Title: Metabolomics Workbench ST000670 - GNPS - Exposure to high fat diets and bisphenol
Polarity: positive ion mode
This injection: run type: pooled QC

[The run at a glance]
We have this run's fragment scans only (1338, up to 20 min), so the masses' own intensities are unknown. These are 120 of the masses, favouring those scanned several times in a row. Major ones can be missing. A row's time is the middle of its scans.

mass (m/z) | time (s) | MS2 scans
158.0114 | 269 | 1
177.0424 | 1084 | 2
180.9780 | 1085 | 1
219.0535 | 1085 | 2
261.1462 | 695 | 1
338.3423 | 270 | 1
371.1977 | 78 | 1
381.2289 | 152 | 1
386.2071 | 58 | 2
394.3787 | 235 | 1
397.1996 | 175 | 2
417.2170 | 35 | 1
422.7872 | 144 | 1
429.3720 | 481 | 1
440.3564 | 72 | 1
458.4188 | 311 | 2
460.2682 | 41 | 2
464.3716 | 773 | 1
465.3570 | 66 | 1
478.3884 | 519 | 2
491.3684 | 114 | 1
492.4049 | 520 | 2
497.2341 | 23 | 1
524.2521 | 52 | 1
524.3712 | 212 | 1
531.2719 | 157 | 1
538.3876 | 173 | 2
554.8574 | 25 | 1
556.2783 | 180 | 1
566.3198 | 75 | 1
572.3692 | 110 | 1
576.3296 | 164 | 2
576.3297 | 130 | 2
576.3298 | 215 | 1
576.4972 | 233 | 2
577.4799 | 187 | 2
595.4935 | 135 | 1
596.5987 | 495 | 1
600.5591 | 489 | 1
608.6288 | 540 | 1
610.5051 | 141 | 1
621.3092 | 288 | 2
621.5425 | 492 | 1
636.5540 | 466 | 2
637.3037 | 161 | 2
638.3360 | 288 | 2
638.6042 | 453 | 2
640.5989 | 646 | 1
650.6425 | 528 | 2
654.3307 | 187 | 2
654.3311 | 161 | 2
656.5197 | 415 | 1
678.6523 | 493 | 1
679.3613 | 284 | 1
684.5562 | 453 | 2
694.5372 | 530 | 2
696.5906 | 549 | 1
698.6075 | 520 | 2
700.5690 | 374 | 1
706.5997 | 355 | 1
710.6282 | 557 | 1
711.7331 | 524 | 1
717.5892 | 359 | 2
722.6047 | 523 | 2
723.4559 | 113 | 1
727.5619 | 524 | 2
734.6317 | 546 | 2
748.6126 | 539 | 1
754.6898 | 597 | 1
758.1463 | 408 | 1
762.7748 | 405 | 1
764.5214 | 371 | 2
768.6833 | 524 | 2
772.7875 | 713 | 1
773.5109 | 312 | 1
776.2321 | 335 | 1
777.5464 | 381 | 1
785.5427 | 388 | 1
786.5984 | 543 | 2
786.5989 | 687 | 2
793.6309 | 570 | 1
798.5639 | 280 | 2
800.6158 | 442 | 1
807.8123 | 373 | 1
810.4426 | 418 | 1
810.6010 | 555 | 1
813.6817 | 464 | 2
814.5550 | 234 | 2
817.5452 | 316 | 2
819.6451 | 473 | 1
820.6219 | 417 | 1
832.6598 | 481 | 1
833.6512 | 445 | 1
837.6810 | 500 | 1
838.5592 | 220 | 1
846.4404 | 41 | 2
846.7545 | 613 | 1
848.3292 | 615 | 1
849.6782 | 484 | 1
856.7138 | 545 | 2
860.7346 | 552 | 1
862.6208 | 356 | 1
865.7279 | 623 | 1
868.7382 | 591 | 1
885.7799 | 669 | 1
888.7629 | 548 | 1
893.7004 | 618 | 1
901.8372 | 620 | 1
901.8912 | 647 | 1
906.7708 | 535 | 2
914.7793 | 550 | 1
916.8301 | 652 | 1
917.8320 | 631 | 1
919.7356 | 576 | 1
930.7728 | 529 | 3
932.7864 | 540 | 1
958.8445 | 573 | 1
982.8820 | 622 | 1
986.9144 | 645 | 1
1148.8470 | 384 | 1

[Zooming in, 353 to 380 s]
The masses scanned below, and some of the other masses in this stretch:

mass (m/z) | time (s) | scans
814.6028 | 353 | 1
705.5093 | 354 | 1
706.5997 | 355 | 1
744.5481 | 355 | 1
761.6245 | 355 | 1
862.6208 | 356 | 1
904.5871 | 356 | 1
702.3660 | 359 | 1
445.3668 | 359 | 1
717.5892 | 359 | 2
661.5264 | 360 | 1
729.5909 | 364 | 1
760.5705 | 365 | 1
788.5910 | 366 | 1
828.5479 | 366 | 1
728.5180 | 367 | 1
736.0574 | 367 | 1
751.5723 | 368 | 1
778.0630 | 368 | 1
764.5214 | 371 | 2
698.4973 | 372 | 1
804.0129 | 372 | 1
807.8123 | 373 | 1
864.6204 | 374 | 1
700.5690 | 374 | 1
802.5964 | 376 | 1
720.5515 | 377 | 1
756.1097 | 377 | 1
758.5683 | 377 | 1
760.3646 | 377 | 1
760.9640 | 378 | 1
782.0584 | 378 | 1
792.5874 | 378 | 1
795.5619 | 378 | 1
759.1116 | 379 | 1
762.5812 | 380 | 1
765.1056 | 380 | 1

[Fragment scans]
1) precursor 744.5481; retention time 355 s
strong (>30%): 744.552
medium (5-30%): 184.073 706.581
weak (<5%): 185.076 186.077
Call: Composition C41H79NO8P+; not identified further. Likely class: Glycerophospholipids.
Assigned peaks: 184.073 = C5H15NO4P+ | 744.552 = C41H79NO8P+ precursor

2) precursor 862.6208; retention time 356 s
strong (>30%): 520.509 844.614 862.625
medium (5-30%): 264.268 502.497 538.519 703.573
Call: Tentatively the lipid Hex2Cer 34:1;O2 (C46H87NO13, [M+H]+).
Assigned peaks: 264.268 = C18H34N+ | 502.497 = C34H64NO+ | 520.509 = C34H66NO2+ | 538.519 = C34H68NO3+ | 703.573 = C40H79O9+ | 844.614 = C46H86NO12+ loss of H2O | 862.625 = C46H88NO13+ precursor

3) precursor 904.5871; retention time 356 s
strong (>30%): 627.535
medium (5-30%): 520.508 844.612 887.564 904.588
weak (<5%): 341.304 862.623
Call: [M+NH4]+ of PI 38:4, C47H83O13P (rule-based lipid annotation).
Assigned peaks: 341.304 = C21H41O3+ | 520.508 = C34H66NO2+ | 627.535 = C41H71O4+ | 887.564 = C47H84O13P+ loss of NH3 | 904.588 = C47H87NO13P+ precursor

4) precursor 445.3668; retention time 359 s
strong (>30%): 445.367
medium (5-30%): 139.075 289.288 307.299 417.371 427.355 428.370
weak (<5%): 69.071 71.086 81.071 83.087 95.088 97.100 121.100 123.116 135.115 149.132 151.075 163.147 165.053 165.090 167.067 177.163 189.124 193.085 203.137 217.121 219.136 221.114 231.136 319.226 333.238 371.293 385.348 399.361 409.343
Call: Composition C29H49O3+; not identified further.
Assigned peaks: 71.086 = C5H11+ | 121.100 = C9H13+ | 123.116 = C9H15+ | 139.075 = C8H11O2+ | 149.132 = C11H17+ | 151.075 = C9H11O2+ | 165.090 = C10H13O2+ | 193.085 = C11H13O3+ | 217.121 = C14H17O2+ | 289.288 = C21H37+ | 307.299 = C21H39O+ | 319.226 = C20H31O3+ | 371.293 = C25H39O2+ loss of C4H10O | 385.348 = C27H45O+ loss of C2H4O2 | 399.361 = C28H47O+ loss of CH2O2 | 417.371 = C28H49O2+ loss of CO | 445.367 = C29H49O3+ precursor

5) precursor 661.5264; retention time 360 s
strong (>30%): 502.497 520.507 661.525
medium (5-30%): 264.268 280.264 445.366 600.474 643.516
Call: Likely the lipid PE-Cer 34:1;O2 (C36H73N2O6P, [M+H]+).
Assigned peaks: 264.268 = C18H34N+ | 280.264 = C18H34NO+ | 502.497 = C34H64NO+ | 520.507 = C34H66NO2+ | 600.474 = C34H67NO5P+ loss of C2H7NO | 643.516 = C36H72N2O5P+ loss of H2O | 661.525 = C36H74N2O6P+ precursor

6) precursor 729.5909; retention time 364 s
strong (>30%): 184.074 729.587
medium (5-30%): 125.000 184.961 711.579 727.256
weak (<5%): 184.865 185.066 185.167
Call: [M+H]+ of SM 36:2;O2, C41H81N2O6P (rule-based lipid annotation).
Assigned peaks: 125.000 = C2H6O4P+ | 184.074 = C5H15NO4P+ | 711.579 = C41H80N2O5P+ loss of H2O | 729.587 = C41H82N2O6P+ precursor

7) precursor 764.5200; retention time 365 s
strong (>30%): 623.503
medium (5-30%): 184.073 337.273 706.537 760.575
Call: Composition C43H75NO8P+; not identified further.

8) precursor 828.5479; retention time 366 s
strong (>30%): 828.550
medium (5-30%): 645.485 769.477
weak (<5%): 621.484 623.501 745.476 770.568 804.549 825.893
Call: Ion C46H80NNaO8P+, likely [M+Na]+ of C46H80NO8P; structure open. Likely class: Glycerophospholipids.
Assigned peaks: 769.477 = C43H71NaO8P+ loss of C3H9N | 828.550 = C46H80NNaO8P+ precursor

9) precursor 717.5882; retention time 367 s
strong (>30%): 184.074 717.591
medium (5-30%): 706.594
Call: Fragments are those of a sphingomyelin. Mass fits SM 35:1;O2, C40H81N2O6P, as [M+H]+.
Assigned peaks: 184.074 = C5H15NO4P+ | 717.591 = C40H82N2O6P+ precursor

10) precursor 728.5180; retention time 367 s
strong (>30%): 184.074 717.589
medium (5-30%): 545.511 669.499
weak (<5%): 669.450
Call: Tentative composition C38H76NNaO8P+. The call may need more than this one scan.

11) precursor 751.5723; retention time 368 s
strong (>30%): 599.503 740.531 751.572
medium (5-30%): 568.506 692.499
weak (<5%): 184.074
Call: Comes out with scan 6, and the two masses fit one molecule, C41H81N2O6P, as [M+H]+ there and [M+Na]+ here. That would make the ion C41H81N2NaO6P+.

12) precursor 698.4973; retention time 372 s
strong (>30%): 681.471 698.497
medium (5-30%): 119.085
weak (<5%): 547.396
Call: Tentative composition C42H68NO7+.
Assigned peaks: 119.085 = C9H11+ | 547.396 = C33H55O6+ | 681.471 = C42H65O7+ loss of NH3 | 698.497 = C42H68NO7+ precursor
Candidates for C42H64O7 [M+NH4]+, with the chance of each: CCCCCCCCCCCCCCCCCC(=O)OCC(O)C1OC(c2ccc(C)c(C)c2)OC2COC(c3ccc(C)c(C)c3)OC21 (14%) | other (86%)

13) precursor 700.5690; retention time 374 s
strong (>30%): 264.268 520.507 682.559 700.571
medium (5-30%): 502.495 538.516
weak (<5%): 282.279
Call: HexCer 18:1;O2/16:0, C40H77NO8, [M+H]+; hexosylceramide by its class-specific fragments.
Assigned peaks: 264.268 = C18H34N+ | 282.279 = C18H36NO+ | 520.507 = C34H66NO2+ | 682.559 = C40H76NO7+ loss of H2O | 700.571 = C40H78NO8+ precursor

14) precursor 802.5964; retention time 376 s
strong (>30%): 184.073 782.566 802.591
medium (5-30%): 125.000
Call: Ion C44H85NO9P+, likely [M+H]+ of C44H84NO9P; structure open.
Assigned peaks: 125.000 = C2H6O4P+ | 184.073 = C5H15NO4P+ | 802.591 = C44H85NO9P+ precursor

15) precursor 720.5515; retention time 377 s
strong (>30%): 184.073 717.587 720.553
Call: PC 31:0, C39H78NO8P, [M+H]+; phosphatidylcholine by its class-specific fragments. Only the total of carbons and double bonds is known.
Assigned peaks: 184.073 = C5H15NO4P+ | 720.553 = C39H79NO8P+ precursor

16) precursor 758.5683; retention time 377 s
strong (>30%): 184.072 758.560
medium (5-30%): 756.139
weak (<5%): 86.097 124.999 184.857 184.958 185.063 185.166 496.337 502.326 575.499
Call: Lipid: PC 34:2 (C42H80NO8P, [M+H]+).
Assigned peaks: 86.097 = C5H12N+ | 124.999 = C2H6O4P+ | 496.337 = C24H51NO7P+

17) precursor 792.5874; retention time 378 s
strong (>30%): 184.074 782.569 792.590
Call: Lipid: PC O-38:6 (C46H82NO7P, [M+H]+).
Assigned peaks: 184.074 = C5H15NO4P+ | 792.590 = C46H83NO7P+ precursor

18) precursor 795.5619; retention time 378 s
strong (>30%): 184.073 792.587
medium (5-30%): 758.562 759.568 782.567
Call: Tentative composition C44H80N2O8P+. Much of the strong signal is not assigned to this ion.

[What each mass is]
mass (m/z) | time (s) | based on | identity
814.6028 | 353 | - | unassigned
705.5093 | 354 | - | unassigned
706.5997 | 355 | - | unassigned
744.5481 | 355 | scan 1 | C41H79NO8P+
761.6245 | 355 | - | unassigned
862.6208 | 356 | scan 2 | tentatively Hex2Cer 34:1;O2, C46H87NO13 [M+H]+
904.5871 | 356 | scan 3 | PI 38:4, C47H83O13P [M+NH4]+
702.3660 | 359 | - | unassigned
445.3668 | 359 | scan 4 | C29H49O3+
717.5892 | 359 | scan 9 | SM 35:1;O2, C40H81N2O6P [M+H]+
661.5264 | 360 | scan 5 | likely PE-Cer 34:1;O2, C36H73N2O6P [M+H]+
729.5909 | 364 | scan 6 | SM 36:2;O2, C41H81N2O6P [M+H]+
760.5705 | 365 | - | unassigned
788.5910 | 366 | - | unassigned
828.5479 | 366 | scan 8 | probably C46H80NO8P [M+Na]+
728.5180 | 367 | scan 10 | tentatively C38H76NNaO8P+
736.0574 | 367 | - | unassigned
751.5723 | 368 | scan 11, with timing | probably [M+Na]+ of the molecule that gives 729.5909 (SM 36:2;O2)
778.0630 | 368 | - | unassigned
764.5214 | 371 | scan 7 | probably C43H75NO8P+
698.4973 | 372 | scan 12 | tentatively C42H68NO7+
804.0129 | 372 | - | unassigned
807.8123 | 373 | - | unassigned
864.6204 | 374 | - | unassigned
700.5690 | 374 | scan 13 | HexCer 18:1;O2/16:0, C40H77NO8 [M+H]+
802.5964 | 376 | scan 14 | probably C44H84NO9P [M+H]+
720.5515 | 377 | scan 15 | PC 31:0, C39H78NO8P [M+H]+
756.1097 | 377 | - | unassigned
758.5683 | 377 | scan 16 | PC 34:2, C42H80NO8P [M+H]+
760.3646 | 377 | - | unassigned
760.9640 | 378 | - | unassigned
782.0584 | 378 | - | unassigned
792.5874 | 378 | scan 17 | PC O-38:6, C46H82NO7P [M+H]+
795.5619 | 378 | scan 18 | tentatively C44H80N2O8P+ (the spectrum may be mixed)
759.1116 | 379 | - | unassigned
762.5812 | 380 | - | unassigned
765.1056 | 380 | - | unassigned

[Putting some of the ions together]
- At 364 s, 2 masses probably come from one molecule, SM 36:2;O2 (C41H81N2O6P): 729.5909 [M+H]+ and 751.5723 [M+Na]+.